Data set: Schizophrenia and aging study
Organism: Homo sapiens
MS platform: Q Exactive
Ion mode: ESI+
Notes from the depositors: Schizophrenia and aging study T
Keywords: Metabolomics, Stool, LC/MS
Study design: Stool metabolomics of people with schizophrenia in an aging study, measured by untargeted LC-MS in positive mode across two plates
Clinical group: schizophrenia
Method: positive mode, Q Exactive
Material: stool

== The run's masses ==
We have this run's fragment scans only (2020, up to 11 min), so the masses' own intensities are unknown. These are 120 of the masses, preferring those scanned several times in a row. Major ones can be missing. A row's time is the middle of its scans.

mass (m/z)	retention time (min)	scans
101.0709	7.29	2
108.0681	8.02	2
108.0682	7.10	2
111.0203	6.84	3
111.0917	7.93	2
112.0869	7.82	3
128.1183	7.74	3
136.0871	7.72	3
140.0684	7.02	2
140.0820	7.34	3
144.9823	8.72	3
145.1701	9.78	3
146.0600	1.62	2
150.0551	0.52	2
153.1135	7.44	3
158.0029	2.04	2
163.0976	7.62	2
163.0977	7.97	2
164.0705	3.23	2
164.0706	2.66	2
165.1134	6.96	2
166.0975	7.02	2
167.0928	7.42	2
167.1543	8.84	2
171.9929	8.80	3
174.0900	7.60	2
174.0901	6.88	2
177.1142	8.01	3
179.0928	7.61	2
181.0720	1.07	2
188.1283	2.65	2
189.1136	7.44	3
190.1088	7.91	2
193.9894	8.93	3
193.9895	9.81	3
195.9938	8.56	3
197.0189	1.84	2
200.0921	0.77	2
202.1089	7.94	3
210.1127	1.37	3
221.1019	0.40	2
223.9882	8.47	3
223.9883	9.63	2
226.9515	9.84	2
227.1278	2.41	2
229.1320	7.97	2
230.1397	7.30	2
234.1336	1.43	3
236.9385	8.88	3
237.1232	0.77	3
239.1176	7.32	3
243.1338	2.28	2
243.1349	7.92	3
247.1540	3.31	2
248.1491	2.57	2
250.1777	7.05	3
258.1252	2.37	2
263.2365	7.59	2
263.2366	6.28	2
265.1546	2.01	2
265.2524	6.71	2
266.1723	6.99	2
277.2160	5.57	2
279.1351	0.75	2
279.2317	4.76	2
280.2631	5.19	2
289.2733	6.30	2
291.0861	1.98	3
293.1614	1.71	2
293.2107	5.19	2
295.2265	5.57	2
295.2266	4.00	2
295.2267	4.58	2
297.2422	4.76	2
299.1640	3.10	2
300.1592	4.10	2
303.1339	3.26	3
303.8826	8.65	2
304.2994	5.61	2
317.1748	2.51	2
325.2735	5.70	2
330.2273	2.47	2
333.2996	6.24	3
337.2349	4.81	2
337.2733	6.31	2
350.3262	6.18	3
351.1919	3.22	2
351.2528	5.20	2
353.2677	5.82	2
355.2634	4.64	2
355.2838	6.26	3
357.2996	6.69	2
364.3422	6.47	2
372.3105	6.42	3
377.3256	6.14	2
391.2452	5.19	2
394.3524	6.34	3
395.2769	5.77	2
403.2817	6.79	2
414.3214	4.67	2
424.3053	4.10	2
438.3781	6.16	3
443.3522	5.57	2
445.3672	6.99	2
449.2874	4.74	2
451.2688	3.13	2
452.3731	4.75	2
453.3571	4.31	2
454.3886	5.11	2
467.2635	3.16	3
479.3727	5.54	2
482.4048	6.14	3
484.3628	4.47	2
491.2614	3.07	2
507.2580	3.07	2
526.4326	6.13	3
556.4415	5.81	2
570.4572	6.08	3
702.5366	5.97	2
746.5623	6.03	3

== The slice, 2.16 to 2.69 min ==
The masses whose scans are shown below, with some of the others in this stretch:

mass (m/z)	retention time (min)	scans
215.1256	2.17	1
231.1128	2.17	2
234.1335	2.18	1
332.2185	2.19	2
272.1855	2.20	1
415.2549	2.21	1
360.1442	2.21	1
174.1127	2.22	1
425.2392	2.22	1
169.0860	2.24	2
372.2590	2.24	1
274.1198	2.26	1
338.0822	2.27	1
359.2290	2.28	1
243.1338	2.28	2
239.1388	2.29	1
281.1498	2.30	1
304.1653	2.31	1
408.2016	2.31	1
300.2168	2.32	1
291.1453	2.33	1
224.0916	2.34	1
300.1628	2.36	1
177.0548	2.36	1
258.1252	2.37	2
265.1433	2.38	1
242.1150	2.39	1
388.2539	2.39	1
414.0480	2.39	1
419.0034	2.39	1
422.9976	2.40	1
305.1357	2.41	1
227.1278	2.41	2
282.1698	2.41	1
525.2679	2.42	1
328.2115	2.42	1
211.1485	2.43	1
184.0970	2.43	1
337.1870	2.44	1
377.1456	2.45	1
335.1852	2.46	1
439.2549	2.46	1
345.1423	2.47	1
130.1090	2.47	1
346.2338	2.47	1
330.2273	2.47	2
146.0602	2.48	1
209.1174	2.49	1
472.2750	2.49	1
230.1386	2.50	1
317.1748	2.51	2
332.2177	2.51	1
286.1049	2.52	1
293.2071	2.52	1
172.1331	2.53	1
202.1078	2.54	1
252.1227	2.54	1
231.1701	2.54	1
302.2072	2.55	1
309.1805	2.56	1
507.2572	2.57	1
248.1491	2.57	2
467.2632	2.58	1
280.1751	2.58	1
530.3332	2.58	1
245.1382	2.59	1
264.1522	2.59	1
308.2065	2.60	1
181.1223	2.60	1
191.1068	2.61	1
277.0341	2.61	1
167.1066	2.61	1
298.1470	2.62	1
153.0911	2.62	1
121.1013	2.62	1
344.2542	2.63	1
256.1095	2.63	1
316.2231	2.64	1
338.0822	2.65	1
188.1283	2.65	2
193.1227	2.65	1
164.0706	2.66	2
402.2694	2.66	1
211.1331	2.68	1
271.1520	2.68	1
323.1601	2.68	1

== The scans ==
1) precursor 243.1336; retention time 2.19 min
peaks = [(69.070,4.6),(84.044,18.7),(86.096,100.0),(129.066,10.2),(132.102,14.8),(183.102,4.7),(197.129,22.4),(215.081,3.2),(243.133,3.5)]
Level 3: related to the [M+H]+ ion of Pyroglutamylvaline, CC(C)C(NC(=O)C1CCC(=O)N1)C(=O)O, with +CH2 (+14.0157 Da). Likely C11H18N2O4, observed as [M+H]+. The scaffold is a hypothesis.
Peaks: 69.070 C5H9+; 84.044 C4H6NO+; 86.096 C5H12N+; 129.066 C5H9N2O2+; 132.102 C6H14NO2+; 197.129 C10H17N2O2+ (CH2O2 lost); 243.133 C11H19N2O4+ precursor

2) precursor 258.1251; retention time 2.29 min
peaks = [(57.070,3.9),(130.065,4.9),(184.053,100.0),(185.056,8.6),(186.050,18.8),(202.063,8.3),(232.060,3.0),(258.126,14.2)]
Likely formula C13H20ClNO2 ([M+H]+, ion C13H21ClNO2+).
Peaks: 130.065 C9H8N+; 184.053 C9H11ClNO+ (C4H10O lost); 202.063 C9H13ClNO2+ (C4H8 lost); 258.126 C13H21ClNO2+ precursor
Ranked candidates for C13H20ClNO2 [M+H]+: CC(NC(C)(C)C)C(O)c1ccc(O)c(Cl)c1 45%; not listed 55%

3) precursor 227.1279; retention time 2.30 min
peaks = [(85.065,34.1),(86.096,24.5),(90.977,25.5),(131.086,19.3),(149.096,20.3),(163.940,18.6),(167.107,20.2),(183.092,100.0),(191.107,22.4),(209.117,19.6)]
Neutral losses: H2O to 209.117, 2 H2O to 191.107, C2H4O2 to 167.107. Fragments with one fitting formula: 167.107 C10H15O2+, 149.096 C10H13O+, 86.096 C5H12N+, 85.065 C5H9O+.

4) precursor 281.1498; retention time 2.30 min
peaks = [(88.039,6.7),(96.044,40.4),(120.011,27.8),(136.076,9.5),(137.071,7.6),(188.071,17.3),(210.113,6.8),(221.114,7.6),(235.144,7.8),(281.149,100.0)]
Likely formula C14H20N2O4 ([M+H]+, ion C14H21N2O4+). A better scan would help confirm this.
Peaks: 88.039 C3H6NO2+; 96.044 C5H6NO+; 136.076 C8H10NO+; 137.071 C7H9N2O+; 188.071 C11H10NO2+; 210.113 C11H16NO3+ (C3H5NO lost); 235.144 C13H19N2O2+ (CH2O2 lost); 281.149 C14H21N2O4+ precursor

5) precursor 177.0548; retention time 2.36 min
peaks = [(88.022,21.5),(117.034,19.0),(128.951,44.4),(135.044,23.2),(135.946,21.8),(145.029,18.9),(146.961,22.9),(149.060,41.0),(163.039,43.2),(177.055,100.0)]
[M+H-H2O]+ of C10H10O4; best candidate, uncertain: IsoFerulic acid, COc1ccc(C=CC(=O)O)cc1O.

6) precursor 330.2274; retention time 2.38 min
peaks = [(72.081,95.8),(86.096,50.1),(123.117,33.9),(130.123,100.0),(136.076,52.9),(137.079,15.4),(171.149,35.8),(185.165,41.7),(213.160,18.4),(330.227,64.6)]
Likely formula C17H31NO5 ([M+H]+, ion C17H32NO5+). A better scan would help confirm this.
Peaks: 72.081 C4H10N+; 86.096 C5H12N+; 123.117 C9H15+; 130.123 C7H16NO+; 136.076 C8H10NO+; 330.227 C17H32NO5+ precursor

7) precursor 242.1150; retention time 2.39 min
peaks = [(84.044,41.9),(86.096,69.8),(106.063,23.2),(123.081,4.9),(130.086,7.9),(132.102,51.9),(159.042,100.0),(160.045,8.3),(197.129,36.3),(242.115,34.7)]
Best ion formula, uncertain: C13H17NNaO2+. Another ion of the same compound would help confirm this.
Peaks: 84.044 C4H6NO+; 86.096 C5H12N+; 106.063 C5H9NNa+; 123.081 C8H11O+; 130.086 C6H12NO2+; 132.102 C6H14NO2+; 159.042 C8H8NaO2+ (C5H9N lost); 242.115 C13H17NNaO2+ precursor

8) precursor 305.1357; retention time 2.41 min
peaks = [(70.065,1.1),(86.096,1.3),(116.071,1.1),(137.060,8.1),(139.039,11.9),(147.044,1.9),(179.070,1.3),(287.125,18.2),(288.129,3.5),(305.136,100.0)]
Best ion formula, uncertain: C15H22NaO5+.
Peaks: 137.060 C8H9O2+; 139.039 C7H7O3+; 147.044 C9H7O2+; 179.070 C10H11O3+; 287.125 C15H20NaO4+ (H2O lost); 305.136 C15H22NaO5+ precursor

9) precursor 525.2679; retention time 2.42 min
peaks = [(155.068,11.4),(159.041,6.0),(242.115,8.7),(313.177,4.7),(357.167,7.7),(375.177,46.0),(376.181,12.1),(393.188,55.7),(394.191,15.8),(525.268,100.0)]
Best ion formula, uncertain: C25H42NaO10+.
Peaks: 155.068 C6H12NaO3+; 159.041 C8H8NaO2+; 242.115 C12H18O5+•; 313.177 C18H26NaO3+; 375.177 C19H28NaO6+; 393.188 C19H30NaO7+; 525.268 C25H42NaO10+ precursor

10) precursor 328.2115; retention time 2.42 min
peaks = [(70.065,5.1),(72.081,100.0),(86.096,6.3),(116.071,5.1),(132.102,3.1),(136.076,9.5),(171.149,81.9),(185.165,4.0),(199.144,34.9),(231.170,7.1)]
Best ion formula, uncertain: C17H30NO5+. Another ion of the same compound would help confirm this. Some main peaks are unassigned, so the spectrum may be mixed.

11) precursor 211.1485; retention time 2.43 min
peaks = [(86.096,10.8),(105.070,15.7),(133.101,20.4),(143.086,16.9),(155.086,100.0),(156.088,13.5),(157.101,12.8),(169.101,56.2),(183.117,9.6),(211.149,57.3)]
Neutral losses: C3H6 to 169.101, C4H8 to 155.086, C5H8 to 143.086, C6H6 to 133.101. Fragments with one fitting formula: 169.101 C13H13+, 157.101 C12H13+, 155.086 C12H11+, 143.086 C11H11+, 133.101 C10H13+, 105.070 C8H9+.

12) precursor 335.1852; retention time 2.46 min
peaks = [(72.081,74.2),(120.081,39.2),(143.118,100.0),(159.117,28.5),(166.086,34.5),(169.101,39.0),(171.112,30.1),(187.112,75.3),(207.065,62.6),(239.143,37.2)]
Fragments with one fitting formula: 169.101 C13H13+, 159.117 C12H15+, 143.118 C7H15N2O+, 120.081 C8H10N+, 72.081 C4H10N+.

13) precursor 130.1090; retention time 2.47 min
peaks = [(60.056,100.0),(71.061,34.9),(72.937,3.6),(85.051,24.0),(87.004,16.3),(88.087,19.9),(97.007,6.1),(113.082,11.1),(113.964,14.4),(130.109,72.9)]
Composition C4H12N5+; not identified further. Likely class: Organonitrogen compounds.
Peaks: 71.061 C3H7N2+ (CH5N3 lost); 88.087 C3H10N3+ (CH2N2 lost); 113.082 C4H9N4+ (NH3 lost); 130.109 C4H12N5+ precursor

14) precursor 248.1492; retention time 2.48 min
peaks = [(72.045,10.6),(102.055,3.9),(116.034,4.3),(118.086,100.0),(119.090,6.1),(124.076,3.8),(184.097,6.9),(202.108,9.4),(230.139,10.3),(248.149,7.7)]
Composition C11H22NO5+; not identified further. Likely class: Carboxylic acids and derivatives.
Peaks: 72.045 C3H6NO+; 116.034 C4H6NO3+; 118.086 C5H12NO2+; 184.097 C9H14NO3+; 202.108 C9H16NO4+ (C2H6O lost); 230.139 C11H20NO4+ (H2O lost); 248.149 C11H22NO5+ precursor

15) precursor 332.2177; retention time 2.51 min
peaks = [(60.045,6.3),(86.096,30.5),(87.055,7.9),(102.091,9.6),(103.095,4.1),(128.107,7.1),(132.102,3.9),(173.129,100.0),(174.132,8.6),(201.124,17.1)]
Likely formula C15H29N3O5 ([M+H]+, ion C15H30N3O5+). Likely class: Carboxylic acids and derivatives.
Peaks: 60.045 C2H6NO+; 86.096 C5H12N+; 87.055 C3H7N2O+; 102.091 C5H12NO+; 128.107 C7H14NO+; 173.129 C8H17N2O2+; 201.124 C9H17N2O3+
Ranked candidates for C15H29N3O5 [M+H]+: Ser-Ile-Ile, CCC(C)C(NC(=O)C(NC(=O)C(N)CO)C(C)CC)C(=O)O 16%; Ser-Ile-Leu, CCC(C)C(NC(=O)C(N)CO)C(=O)NC(CC(C)C)C(=O)O 10%; Ser-Leu-Leu, CC(C)CC(NC(=O)C(CC(C)C)NC(=O)C(N)CO)C(=O)O 4%; Ser-Leu-Ile, CCC(C)C(NC(=O)C(CC(C)C)NC(=O)C(N)CO)C(=O)O 4%; not listed 66%

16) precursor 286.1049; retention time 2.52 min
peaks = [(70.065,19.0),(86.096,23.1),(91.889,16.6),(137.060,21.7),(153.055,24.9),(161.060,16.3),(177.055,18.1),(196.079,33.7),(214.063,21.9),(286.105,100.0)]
Composition C11H21KNO5+; not identified further. Likely class: Carboxylic acids and derivatives. Another ion of the same compound would help confirm this.
Peaks: 70.065 C4H8N+; 86.096 C5H12N+; 137.060 C8H9O2+; 153.055 C8H9O3+; 161.060 C10H9O2+; 214.063 C11H13KNO+; 286.105 C11H21KNO5+ precursor

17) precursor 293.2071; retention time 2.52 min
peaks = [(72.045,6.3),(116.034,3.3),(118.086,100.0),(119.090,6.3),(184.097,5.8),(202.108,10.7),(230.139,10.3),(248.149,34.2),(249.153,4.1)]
Best ion formula, uncertain: C13H29N2O5+. Another ion of the same compound would help confirm this.
Peaks: 72.045 C3H6NO+; 118.086 C5H12NO2+; 230.139 C11H20NO4+; 248.149 C11H22NO5+ (C2H7N lost)

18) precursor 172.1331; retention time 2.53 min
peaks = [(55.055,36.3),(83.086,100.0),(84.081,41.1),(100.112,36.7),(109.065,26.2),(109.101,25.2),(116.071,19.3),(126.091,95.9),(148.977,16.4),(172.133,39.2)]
Best ion formula, uncertain: C9H18NO2+.
Peaks: 55.055 C4H7+; 83.086 C6H11+ (C3H7NO2 lost); 84.081 C5H10N+ (C4H8O2 lost); 100.112 C6H14N+ (C3H4O2 lost); 109.065 C7H9O+; 109.101 C8H13+ (CH5NO2 lost); 116.071 C5H10NO2+ (C4H8 lost); 126.091 C7H12NO+ (C2H6O lost); 172.133 C9H18NO2+ precursor

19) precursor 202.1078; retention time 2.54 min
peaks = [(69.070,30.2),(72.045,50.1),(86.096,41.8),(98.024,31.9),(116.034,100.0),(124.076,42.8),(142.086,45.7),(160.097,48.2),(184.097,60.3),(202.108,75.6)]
Composition C9H16NO4+; not identified further.
Peaks: 69.070 C5H9+; 72.045 C3H6NO+; 86.096 C5H12N+; 98.024 C4H4NO2+; 116.034 C4H6NO3+ (C5H10O lost); 124.076 C7H10NO+ (C2H6O3 lost); 142.086 C7H12NO2+ (C2H4O2 lost); 160.097 C7H14NO3+ (C2H2O lost); 184.097 C9H14NO3+ (H2O lost); 202.108 C9H16NO4+ precursor

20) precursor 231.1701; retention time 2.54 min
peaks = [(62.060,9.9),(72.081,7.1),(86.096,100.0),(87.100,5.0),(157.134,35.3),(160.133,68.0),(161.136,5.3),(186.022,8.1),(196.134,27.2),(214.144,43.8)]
Likely formula C11H22N2O3 ([M+H]+, ion C11H23N2O3+). Likely class: Carboxylic acids and derivatives.
Peaks: 62.060 C2H8NO+; 72.081 C4H10N+; 86.096 C5H12N+; 157.134 C8H17N2O+ (C3H6O2 lost); 160.133 C8H18NO2+ (C3H5NO lost); 196.134 C11H18NO2+ (H2O + NH3 lost); 214.144 C11H20NO3+ (NH3 lost)

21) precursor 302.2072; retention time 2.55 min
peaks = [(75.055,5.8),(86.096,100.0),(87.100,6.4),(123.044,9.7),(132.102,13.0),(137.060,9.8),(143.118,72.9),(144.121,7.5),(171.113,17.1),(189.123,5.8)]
Likely formula C14H27N3O4 ([M+H]+, ion C14H28N3O4+).
Peaks: 75.055 C2H7N2O+; 86.096 C5H12N+; 123.044 C7H7O2+; 132.102 C6H14NO2+; 137.060 C8H9O2+; 143.118 C7H15N2O+; 171.113 C8H15N2O2+; 189.123 C8H17N2O3+
Ranked candidates for C14H27N3O4 [M+H]+: Gly-Ile-Ile, CCC(C)C(NC(=O)C(NC(=O)CN)C(C)CC)C(=O)O 17%; Gly-Leu-Ile, CCC(C)C(NC(=O)C(CC(C)C)NC(=O)CN)C(=O)O 5%; Gly-Ile-Leu, CCC(C)C(NC(=O)CN)C(=O)NC(CC(C)C)C(=O)O 4%; not listed 74%

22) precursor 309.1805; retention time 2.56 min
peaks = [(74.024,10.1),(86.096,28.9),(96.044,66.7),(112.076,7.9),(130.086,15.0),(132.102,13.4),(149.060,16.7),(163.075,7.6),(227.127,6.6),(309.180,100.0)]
Best ion formula, uncertain: C16H25N2O4+. Likely class: Carboxylic acids and derivatives.
Peaks: 74.024 C2H4NO2+; 86.096 C5H12N+; 96.044 C5H6NO+; 112.076 C6H10NO+; 130.086 C6H12NO2+; 132.102 C6H14NO2+; 149.060 C9H9O2+; 163.075 C10H11O2+; 227.127 C12H19O4+ (C4H6N2 lost); 309.180 C16H25N2O4+ precursor

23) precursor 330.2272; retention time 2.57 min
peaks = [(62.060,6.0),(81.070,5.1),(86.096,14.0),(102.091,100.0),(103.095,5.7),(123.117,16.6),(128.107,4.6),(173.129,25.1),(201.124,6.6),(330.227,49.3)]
Likely formula C17H31NO5 ([M+H]+, ion C17H32NO5+).
Peaks: 62.060 C2H8NO+; 81.070 C6H9+; 86.096 C5H12N+; 102.091 C5H12NO+; 123.117 C9H15+; 128.107 C7H14NO+; 330.227 C17H32NO5+ precursor
Ranked candidates for C17H31NO5 [M+H]+: CCOC(=O)CCC(=O)OC1CC(C)(C)N(CCO)C(C)(C)C1 (in silico) 19%; CCOC(=O)CCC(=O)OC(C)N1C(C)(C)CC(O)CC1(C)C 6%; not listed 75%

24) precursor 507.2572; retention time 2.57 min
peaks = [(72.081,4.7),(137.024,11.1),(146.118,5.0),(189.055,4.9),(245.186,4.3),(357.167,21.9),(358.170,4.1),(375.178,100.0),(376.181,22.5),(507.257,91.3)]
Best ion formula, uncertain: C25H40NaO9+.
Peaks: 137.024 C7H5O3+; 189.055 C11H9O3+; 357.167 C19H26NaO5+; 375.178 C19H28NaO6+; 507.257 C25H40NaO9+ precursor

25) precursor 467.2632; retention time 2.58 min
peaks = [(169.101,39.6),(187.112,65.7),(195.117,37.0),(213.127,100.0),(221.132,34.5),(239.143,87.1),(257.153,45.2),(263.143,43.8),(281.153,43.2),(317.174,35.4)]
Likely formula C25H38O8 ([M+H]+, ion C25H39O8+).
Peaks: 169.101 C13H13+; 187.112 C13H15O+; 195.117 C15H15+; 213.127 C15H17O+; 221.132 C17H17+; 239.143 C17H19O+; 257.153 C17H21O2+; 317.174 C19H25O4+

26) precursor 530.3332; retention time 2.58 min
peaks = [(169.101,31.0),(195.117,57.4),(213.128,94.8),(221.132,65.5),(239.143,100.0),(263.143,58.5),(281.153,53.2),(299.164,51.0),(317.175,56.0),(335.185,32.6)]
Fragments with one fitting formula: 169.101 C13H13+.

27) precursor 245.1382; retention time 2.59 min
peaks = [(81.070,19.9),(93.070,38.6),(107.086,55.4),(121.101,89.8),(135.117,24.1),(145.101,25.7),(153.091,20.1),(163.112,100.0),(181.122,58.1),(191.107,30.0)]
Composition C12H21O5+; not identified further.
Peaks: 81.070 C6H9+; 93.070 C7H9+; 107.086 C8H11+; 121.101 C9H13+; 135.117 C10H15+; 145.101 C11H13+; 153.091 C9H13O2+ (C3H8O3 lost); 163.112 C11H15O+; 181.122 C11H17O2+ (CH2O2 + H2O lost); 191.107 C12H15O2+ (3 H2O lost)

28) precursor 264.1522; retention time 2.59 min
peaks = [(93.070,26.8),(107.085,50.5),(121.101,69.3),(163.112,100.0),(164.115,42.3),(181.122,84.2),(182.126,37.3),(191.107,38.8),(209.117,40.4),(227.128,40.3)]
Fragments with one fitting formula: 121.101 C9H13+, 107.085 C8H11+, 93.070 C7H9+.

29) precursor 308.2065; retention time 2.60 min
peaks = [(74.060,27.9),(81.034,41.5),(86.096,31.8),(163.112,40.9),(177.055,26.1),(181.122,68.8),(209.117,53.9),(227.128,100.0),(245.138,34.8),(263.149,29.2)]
Best ion formula, uncertain: C14H30NO6+.
Peaks: 74.060 C3H8NO+; 81.034 C5H5O+; 86.096 C5H12N+; 163.112 C11H15O+; 181.122 C11H17O2+; 209.117 C12H17O3+; 227.128 C12H19O4+; 245.138 C12H21O5+; 263.149 C12H23O6+ (C2H7N lost)

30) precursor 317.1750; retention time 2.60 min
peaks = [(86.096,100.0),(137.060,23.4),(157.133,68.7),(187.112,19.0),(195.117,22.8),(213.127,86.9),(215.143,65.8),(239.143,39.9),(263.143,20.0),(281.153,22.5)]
Neutral losses: 2 H2O to 281.153, 3 H2O to 263.143. Fragments with one fitting formula: 157.133 C8H17N2O+, 137.060 C8H9O2+, 86.096 C5H12N+.

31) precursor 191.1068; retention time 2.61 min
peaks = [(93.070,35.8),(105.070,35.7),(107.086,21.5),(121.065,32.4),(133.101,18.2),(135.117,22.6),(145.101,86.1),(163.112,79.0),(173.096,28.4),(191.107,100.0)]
Composition C12H15O2+; not identified further.
Peaks: 93.070 C7H9+ (C5H6O2 lost); 105.070 C8H9+ (C4H6O2 lost); 107.086 C8H11+ (C4H4O2 lost); 121.065 C8H9O+ (C4H6O lost); 133.101 C10H13+ (C2H2O2 lost); 135.117 C10H15+ (C2O2 lost); 145.101 C11H13+ (CH2O2 lost); 163.112 C11H15O+ (CO lost); 173.096 C12H13O+ (H2O lost); 191.107 C12H15O2+ precursor

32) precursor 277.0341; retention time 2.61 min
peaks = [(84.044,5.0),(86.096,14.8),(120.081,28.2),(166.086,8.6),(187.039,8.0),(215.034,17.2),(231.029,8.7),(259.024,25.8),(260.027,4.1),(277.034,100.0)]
Neutral losses: H2O to 259.024, CH2O2 to 231.029. Fragments with one fitting formula: 84.044 C4H6NO+.

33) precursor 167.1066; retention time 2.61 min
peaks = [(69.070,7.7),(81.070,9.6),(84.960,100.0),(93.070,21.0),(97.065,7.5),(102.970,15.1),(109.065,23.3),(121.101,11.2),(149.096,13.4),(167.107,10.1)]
Likely formula C10H14O2 ([M+H]+, ion C10H15O2+). Some main peaks are unassigned, so the spectrum may be mixed.

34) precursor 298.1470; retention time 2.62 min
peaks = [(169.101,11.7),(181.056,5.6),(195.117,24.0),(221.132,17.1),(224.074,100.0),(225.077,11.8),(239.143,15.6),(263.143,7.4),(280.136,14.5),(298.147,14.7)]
Tentative formulas, best first: C15H24NO3S+ 0.71. Top candidate: [M+H]+ of C15H23NO3S. If C15H24NO3S+: peaks explained: 280.136 C15H22NO2S+, 224.074 C11H14NO2S+, 195.117 C15H15+, 169.101 C13H13+. Neutral losses: H2O to 280.136.

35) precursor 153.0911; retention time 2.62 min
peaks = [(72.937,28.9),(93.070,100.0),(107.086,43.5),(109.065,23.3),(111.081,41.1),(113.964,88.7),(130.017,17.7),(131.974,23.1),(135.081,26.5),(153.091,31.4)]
Composition C9H13O2+; not identified further.
Peaks: 93.070 C7H9+ (C2H4O2 lost); 107.086 C8H11+ (CH2O2 lost); 109.065 C7H9O+ (C2H4O lost); 111.081 C7H11O+ (C2H2O lost); 135.081 C9H11O+ (H2O lost); 153.091 C9H13O2+ precursor

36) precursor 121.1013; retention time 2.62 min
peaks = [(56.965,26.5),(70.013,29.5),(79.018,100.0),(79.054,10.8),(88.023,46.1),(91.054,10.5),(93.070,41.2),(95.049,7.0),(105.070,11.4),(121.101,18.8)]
Composition C9H13+; not identified further. A better scan would help confirm this. Some main peaks are unassigned, so the spectrum may be mixed.

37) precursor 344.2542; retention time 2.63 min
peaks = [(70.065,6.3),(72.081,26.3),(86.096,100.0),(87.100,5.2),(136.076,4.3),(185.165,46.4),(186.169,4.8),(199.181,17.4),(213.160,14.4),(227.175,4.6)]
Likely formula C17H33N3O4 ([M+H]+, ion C17H34N3O4+). Likely class: Polypeptides.
Peaks: 70.065 C4H8N+; 72.081 C4H10N+; 86.096 C5H12N+; 136.076 C8H10NO+; 185.165 C10H21N2O+; 199.181 C11H23N2O+; 213.160 C11H21N2O2+; 227.175 C12H23N2O2+
Ranked candidates for C17H33N3O4 [M+H]+: Val-Ile-Ile, CCC(C)C(NC(=O)C(NC(=O)C(N)C(C)C)C(C)CC)C(=O)O 6%; Val-Ile-Leu, CCC(C)C(NC(=O)C(N)C(C)C)C(=O)NC(CC(C)C)C(=O)O 4%; Val-Leu-Ile, CCC(C)C(NC(=O)C(CC(C)C)NC(=O)C(N)C(C)C)C(=O)O 3%; not listed 87%

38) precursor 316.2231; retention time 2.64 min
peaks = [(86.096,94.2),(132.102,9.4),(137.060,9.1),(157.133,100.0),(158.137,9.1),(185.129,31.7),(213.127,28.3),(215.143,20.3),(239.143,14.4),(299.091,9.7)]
Best ion formula, uncertain: C15H30N3O4+.
Peaks: 86.096 C5H12N+; 132.102 C6H14NO2+; 137.060 C8H9O2+; 157.133 C8H17N2O+; 185.129 C9H17N2O2+
Ranked candidates for C15H29N3O4 [M+H]+: Ile-Ala-Ile, CCC(C)C(N)C(=O)NC(C)C(=O)NC(C(=O)O)C(C)CC 8%; Leu-Ala-Leu, CC(C)CC(N)C(=O)NC(C)C(=O)NC(CC(C)C)C(=O)O 5%; Ala-Leu-Leu, CC(C)CC(NC(=O)C(CC(C)C)NC(=O)C(C)N)C(=O)O 5%; Ala-Ile-Ile, CCC(C)C(NC(=O)C(NC(=O)C(C)N)C(C)CC)C(=O)O 5%; not listed 77%

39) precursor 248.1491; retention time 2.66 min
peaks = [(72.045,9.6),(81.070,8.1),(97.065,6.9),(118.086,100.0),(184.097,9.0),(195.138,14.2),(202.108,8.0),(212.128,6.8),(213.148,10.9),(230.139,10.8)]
[M+H]+ of C11H21NO5, probably CCOC(=O)CCNC(=O)C(O)C(C)(C)CO. Likely class: Carboxylic acids and derivatives.
Peaks: 72.045 C3H6NO+; 81.070 C6H9+; 97.065 C6H9O+; 118.086 C5H12NO2+ from *NCCC(=O)OCC; 184.097 C9H14NO3+; 202.108 C9H16NO4+ (C2H6O lost); 212.128 C11H18NO3+ (2 H2O lost); 230.139 C11H20NO4+ (H2O lost)
Ranked candidates for C11H21NO5 [M+H]+: CCOC(=O)CCNC(=O)C(O)C(C)(C)CO 71%; not listed 29%

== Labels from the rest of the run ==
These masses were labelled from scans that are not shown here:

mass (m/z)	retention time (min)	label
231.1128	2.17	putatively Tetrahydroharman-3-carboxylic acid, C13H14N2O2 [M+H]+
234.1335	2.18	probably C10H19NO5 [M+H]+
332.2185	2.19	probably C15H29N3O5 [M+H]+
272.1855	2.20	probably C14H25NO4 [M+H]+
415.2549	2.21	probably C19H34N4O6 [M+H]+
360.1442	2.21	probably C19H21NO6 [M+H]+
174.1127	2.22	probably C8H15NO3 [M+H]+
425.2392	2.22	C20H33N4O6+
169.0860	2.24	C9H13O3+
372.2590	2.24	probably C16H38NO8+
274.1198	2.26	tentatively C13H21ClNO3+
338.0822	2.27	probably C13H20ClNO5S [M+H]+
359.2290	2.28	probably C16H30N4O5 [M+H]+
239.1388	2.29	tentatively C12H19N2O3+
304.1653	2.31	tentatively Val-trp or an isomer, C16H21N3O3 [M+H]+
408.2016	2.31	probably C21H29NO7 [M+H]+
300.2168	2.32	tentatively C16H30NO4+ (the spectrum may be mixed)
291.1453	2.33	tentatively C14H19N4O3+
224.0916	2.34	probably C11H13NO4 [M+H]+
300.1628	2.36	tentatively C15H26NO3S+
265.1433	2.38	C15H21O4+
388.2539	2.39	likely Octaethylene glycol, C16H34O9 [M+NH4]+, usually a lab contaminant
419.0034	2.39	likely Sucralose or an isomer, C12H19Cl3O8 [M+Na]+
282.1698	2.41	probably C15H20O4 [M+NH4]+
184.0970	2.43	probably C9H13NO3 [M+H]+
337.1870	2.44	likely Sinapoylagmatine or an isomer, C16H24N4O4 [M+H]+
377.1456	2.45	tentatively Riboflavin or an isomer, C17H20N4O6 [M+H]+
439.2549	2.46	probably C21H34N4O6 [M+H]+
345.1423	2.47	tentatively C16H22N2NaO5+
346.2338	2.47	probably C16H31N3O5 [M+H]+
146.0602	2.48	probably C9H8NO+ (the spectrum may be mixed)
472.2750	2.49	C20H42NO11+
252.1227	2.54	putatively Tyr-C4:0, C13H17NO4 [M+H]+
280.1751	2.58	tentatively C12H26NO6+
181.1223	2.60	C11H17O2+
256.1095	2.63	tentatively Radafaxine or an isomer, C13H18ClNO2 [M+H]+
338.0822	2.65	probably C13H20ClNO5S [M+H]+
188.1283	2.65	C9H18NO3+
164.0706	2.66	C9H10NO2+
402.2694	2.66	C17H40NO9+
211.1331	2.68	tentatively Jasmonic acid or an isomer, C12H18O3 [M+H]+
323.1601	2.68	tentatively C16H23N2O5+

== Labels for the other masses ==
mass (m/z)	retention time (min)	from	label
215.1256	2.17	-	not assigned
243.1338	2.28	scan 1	probably C11H18N2O4 [M+H]+
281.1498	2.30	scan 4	probably C14H20N2O4 [M+H]+
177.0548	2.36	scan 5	tentatively IsoFerulic acid, C10H10O4 [M+H-H2O]+
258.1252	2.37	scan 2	probably C13H20ClNO2 [M+H]+
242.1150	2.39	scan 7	tentatively C13H17NNaO2+
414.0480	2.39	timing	probably [M+NH4]+ of the molecule that gives 419.0034 (likely Sucralose or an isomer)
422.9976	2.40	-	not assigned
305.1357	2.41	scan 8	tentatively C15H22NaO5+
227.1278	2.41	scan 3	not assigned
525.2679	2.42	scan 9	tentatively C25H42NaO10+
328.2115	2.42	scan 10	tentatively C17H30NO5+ (the spectrum may be mixed)
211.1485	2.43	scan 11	not assigned
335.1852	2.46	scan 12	not assigned
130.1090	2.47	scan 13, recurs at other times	C4H12N5+ (perhaps background, or a peak's tail)
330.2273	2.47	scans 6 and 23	probably C17H31NO5 [M+H]+
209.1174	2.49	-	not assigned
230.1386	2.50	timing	probably [M+H-H2O]+ of the molecule that gives 248.1491 (likely CCOC(=O)CCNC(=O)C(O)C(C)(C)CO)
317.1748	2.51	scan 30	not assigned
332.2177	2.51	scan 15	probably C15H29N3O5 [M+H]+
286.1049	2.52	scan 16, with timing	probably [M+K]+ of the molecule that gives 248.1491 (likely CCOC(=O)CCNC(=O)C(O)C(C)(C)CO)
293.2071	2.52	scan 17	tentatively C13H29N2O5+
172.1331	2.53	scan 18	tentatively C9H18NO2+
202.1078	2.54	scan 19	C9H16NO4+
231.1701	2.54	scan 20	probably C11H22N2O3 [M+H]+
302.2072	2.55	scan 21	probably C14H27N3O4 [M+H]+
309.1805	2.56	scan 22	tentatively C16H25N2O4+
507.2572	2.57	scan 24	tentatively C25H40NaO9+
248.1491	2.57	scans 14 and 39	likely CCOC(=O)CCNC(=O)C(O)C(C)(C)CO, C11H21NO5 [M+H]+
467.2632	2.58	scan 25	probably C25H38O8 [M+H]+
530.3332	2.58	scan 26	not assigned
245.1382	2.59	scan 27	C12H21O5+
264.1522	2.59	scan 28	not assigned
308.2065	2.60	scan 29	tentatively C14H30NO6+
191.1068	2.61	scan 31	C12H15O2+
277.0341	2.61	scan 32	not assigned
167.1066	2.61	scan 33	probably C10H14O2 [M+H]+ (the spectrum may be mixed)
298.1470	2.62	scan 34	not assigned
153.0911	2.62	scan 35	C9H13O2+
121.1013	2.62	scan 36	probably C9H13+ (the spectrum may be mixed)
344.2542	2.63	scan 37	probably C17H33N3O4 [M+H]+
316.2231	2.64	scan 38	tentatively C15H30N3O4+
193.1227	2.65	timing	probably [M+H-H2O]+ of the molecule that gives 211.1331 (tentatively Jasmonic acid or an isomer)
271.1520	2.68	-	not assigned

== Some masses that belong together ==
- At 2.39 min, 2 masses probably come from one molecule, likely Sucralose or an isomer (C12H19Cl3O8): 419.0034 [M+Na]+ and 414.0480 [M+NH4]+.
- At 2.57 min, 3 masses probably come from one molecule, likely CCOC(=O)CCNC(=O)C(O)C(C)(C)CO (C11H21NO5): 248.1491 [M+H]+, 286.1049 [M+K]+ and 230.1386 [M+H-H2O]+.
- At 2.68 min, 2 masses probably come from one molecule, tentatively Jasmonic acid or an isomer (C12H18O3): 211.1331 [M+H]+ and 193.1227 [M+H-H2O]+.